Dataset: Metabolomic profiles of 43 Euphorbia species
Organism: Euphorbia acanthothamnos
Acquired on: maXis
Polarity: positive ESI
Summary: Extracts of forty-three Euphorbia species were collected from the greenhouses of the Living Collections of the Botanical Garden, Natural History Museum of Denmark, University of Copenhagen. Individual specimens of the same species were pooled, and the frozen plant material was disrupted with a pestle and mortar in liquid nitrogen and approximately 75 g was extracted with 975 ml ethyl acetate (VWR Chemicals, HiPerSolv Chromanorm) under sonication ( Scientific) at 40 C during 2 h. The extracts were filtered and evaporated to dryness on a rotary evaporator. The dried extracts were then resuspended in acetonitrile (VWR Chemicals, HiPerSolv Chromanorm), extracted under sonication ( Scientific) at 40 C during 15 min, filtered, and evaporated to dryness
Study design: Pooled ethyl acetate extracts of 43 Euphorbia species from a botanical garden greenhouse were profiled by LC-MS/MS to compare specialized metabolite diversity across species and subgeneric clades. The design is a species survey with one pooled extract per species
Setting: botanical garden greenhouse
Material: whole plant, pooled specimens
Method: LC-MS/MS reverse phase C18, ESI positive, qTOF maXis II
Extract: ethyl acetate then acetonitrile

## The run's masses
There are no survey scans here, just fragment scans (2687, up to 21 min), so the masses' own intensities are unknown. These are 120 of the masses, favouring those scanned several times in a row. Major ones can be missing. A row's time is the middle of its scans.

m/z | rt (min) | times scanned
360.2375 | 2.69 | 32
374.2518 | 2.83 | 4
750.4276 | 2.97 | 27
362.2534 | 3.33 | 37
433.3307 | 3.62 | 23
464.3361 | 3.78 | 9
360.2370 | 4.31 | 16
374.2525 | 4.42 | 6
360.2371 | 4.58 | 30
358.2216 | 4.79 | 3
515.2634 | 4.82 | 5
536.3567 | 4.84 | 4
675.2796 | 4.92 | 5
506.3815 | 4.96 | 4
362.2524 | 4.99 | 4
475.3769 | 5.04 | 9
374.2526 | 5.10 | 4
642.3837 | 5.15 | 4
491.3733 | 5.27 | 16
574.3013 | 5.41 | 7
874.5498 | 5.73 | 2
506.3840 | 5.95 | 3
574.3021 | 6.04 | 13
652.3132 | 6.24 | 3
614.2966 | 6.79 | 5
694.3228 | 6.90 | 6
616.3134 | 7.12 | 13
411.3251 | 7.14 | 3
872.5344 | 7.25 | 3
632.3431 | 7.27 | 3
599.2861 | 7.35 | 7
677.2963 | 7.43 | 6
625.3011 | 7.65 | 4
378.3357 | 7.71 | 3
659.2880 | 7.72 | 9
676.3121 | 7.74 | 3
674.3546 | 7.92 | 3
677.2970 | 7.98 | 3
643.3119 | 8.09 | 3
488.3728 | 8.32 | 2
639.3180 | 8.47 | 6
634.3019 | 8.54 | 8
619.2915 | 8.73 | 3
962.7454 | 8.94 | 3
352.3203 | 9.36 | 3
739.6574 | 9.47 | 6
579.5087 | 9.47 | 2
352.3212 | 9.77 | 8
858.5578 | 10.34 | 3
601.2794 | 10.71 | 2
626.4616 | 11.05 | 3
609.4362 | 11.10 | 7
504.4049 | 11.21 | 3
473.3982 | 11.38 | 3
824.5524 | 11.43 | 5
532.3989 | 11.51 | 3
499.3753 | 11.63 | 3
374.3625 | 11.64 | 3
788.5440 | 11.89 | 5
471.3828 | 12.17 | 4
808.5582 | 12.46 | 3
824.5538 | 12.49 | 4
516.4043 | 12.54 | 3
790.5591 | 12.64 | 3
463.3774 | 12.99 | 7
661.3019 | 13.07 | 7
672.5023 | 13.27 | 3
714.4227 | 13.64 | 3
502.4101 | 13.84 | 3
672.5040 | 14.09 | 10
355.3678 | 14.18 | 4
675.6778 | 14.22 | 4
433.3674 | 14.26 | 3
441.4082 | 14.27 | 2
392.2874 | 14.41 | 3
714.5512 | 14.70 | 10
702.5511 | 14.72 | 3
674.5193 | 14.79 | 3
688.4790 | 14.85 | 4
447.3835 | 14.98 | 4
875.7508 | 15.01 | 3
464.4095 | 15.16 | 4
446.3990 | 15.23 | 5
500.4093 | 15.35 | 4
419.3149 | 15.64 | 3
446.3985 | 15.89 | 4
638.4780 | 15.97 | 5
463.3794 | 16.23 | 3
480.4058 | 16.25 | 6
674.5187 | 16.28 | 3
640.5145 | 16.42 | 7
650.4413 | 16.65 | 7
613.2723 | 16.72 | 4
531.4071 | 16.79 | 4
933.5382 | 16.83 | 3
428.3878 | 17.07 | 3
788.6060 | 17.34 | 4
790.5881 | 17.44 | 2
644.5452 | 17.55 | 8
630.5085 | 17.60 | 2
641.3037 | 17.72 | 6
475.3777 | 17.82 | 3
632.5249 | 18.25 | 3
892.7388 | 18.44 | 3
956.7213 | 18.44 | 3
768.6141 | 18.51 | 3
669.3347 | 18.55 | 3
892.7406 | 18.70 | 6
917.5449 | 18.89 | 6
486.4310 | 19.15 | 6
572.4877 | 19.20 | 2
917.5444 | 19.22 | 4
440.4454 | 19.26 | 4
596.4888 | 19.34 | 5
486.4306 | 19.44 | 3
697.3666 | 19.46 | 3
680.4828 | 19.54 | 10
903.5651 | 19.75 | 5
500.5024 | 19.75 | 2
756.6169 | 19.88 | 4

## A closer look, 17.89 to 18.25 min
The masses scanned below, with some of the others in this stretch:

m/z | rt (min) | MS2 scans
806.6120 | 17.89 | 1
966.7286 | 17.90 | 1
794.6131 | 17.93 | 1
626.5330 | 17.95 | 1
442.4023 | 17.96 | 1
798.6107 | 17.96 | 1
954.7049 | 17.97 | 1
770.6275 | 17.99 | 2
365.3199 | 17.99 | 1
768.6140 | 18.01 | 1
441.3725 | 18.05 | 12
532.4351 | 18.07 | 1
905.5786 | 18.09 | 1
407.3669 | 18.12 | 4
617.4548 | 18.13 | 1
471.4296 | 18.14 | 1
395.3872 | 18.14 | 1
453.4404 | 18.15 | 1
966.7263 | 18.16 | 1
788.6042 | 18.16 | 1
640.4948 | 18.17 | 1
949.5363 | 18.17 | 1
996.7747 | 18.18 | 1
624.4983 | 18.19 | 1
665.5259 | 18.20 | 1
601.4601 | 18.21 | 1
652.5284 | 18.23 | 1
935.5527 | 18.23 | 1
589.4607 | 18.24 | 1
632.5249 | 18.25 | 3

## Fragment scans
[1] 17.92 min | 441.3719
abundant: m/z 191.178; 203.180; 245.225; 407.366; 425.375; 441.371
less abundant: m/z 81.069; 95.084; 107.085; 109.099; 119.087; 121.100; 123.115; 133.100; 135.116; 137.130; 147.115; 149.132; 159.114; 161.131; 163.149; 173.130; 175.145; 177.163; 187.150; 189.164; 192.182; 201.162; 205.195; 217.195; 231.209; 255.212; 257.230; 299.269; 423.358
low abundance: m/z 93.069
Neutral losses: H2O to 423.358. Composition C30H49O2+; not identified further.

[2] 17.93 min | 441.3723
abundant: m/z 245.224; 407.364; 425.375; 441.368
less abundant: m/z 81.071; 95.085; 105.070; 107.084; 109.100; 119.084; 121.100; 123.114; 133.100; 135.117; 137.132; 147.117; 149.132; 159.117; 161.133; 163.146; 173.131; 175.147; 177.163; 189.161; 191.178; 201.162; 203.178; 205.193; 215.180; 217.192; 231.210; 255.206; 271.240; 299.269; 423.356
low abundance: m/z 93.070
Composition C30H49O2+; not identified further.

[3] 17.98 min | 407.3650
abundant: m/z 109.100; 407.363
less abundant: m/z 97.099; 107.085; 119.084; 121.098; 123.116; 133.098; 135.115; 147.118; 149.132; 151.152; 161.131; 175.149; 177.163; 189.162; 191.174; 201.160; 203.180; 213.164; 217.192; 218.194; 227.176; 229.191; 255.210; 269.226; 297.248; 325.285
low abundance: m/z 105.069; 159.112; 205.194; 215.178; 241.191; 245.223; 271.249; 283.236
Composition C30H47+; not identified further. May be an in-source fragment.

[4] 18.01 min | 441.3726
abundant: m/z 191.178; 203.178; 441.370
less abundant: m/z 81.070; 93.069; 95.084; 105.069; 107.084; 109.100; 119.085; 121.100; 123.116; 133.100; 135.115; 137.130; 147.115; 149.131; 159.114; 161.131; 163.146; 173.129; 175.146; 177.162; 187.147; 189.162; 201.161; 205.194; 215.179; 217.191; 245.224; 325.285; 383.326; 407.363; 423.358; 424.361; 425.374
Peaks explained: 203.178 C15H23+, 191.178 C14H23+. Composition C30H49O2+; not identified further. Class: Prenol lipids.

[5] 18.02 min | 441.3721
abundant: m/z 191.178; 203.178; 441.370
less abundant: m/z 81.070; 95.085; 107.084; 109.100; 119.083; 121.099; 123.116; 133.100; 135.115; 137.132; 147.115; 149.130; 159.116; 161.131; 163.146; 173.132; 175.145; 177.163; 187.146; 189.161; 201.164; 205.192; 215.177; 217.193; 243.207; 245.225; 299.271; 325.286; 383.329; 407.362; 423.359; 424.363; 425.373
Fragment formulas: 423.359 C30H47O+, 203.178 C15H23+, 191.178 C14H23+. Composition C30H49O2+; not identified further.

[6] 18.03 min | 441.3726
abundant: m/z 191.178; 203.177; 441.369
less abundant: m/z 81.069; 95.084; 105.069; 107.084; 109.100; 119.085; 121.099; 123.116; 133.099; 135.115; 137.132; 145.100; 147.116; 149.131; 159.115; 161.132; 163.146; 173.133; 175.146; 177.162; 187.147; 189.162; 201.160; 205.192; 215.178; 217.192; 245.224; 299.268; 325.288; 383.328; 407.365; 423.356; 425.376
Composition C30H49O2+; not identified further. Class: Prenol lipids.

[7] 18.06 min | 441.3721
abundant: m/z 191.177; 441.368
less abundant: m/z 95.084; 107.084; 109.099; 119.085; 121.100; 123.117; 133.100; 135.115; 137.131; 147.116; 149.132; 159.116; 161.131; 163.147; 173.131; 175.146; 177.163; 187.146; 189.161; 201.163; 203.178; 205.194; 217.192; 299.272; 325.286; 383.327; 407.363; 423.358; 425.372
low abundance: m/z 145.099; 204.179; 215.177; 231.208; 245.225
Neutral losses: H2O to 423.358. Composition C30H49O2+; not identified further. Class: Prenol lipids.

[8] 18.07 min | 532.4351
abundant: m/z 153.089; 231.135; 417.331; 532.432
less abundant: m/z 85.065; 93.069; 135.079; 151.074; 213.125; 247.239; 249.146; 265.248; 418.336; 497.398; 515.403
C33H58NO4+; most likely C33H54O4 as [M+NH4]+. No structure assigned.

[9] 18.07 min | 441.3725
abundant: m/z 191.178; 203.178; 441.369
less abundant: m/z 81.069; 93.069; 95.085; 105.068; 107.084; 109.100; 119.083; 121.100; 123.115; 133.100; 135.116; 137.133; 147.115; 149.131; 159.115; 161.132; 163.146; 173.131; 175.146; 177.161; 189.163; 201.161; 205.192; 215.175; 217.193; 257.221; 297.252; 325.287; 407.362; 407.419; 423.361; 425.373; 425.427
Assigned product ions: 203.178 C15H23+, 191.178 C14H23+, 95.085 C7H11+. Composition C30H49O2+; not identified further. Class: Prenol lipids.

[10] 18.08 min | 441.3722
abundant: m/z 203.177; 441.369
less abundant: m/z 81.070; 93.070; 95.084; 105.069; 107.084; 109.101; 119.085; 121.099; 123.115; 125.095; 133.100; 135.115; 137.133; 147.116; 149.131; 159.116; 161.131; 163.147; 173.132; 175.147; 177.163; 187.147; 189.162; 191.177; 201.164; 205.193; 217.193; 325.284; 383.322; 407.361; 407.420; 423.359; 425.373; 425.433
Assigned ions: 423.359 C30H47O+, 203.177 C15H23+, 149.131 C11H17+, 147.116 C11H15+, 135.115 C10H15+, 109.101 C8H13+. Composition C30H49O2+; not identified further. Class: Prenol lipids.

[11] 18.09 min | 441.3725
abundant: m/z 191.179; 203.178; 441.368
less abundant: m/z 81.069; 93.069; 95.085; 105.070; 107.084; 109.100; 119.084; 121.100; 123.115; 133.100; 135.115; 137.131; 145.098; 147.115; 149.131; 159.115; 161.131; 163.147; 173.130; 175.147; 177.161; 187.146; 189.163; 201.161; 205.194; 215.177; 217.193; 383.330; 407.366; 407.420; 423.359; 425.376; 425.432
Fragment formulas: 203.178 C15H23+, 191.179 C14H23+, 135.115 C10H15+. Composition C30H49O2+; not identified further. Class: Prenol lipids.

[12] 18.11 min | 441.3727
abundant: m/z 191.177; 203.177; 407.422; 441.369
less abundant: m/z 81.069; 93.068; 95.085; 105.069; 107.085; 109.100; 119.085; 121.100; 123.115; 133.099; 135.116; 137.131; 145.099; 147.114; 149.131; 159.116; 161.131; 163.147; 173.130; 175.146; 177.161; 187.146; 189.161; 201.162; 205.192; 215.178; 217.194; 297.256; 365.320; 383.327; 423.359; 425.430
Peaks explained: 203.177 C15H23+, 191.177 C14H23+, 149.131 C11H17+, 135.116 C10H15+, 109.100 C8H13+, 95.085 C7H11+. Composition C30H49O2+; not identified further. Class: Prenol lipids.

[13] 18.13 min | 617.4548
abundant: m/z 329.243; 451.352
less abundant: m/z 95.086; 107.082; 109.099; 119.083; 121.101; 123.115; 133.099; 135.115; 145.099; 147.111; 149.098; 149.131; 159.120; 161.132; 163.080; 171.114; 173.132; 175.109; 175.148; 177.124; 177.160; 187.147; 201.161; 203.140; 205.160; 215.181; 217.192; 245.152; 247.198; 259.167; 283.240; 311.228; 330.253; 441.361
Small ions: 173.132 C13H17+, 149.131 C11H17+, 123.115 C9H15+, 95.086 C7H11+.

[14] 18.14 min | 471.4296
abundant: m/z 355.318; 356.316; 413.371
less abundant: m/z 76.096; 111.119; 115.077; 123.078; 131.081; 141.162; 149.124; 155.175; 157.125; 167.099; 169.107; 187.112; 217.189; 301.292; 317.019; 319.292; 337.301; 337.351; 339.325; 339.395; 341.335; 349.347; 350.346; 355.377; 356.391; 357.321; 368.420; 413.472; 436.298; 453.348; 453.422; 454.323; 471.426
Small ions: 169.107 C7H13N4O+, 131.081 C5H11N2O2+.

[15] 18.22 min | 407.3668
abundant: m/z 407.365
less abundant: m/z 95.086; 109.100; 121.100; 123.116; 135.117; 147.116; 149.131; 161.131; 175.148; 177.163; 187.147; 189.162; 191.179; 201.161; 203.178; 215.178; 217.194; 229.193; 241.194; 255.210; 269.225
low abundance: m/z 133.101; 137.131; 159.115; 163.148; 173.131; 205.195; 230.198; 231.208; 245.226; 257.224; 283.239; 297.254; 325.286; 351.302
Composition C30H47+; not identified further. May be an in-source fragment.

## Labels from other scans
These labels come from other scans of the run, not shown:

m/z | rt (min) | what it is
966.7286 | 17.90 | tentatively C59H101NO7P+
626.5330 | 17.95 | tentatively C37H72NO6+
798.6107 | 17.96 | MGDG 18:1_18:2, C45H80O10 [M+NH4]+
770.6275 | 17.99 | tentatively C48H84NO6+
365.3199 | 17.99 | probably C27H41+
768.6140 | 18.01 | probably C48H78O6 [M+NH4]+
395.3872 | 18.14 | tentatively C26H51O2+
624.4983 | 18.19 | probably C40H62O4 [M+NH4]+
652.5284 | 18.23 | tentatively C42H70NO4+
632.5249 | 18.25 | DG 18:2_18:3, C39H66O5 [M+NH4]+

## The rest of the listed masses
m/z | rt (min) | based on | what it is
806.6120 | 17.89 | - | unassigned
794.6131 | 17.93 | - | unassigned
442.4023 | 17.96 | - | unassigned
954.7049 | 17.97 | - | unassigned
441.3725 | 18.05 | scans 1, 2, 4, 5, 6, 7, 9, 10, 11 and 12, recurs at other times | probably C30H49O2+ (perhaps background, or a peak's tail)
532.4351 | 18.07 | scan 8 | probably C33H54O4 [M+NH4]+
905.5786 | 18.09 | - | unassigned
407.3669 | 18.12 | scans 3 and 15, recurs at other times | probably C30H47+ (perhaps background, or a peak's tail)
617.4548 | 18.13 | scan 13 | unassigned
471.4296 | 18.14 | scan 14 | unassigned
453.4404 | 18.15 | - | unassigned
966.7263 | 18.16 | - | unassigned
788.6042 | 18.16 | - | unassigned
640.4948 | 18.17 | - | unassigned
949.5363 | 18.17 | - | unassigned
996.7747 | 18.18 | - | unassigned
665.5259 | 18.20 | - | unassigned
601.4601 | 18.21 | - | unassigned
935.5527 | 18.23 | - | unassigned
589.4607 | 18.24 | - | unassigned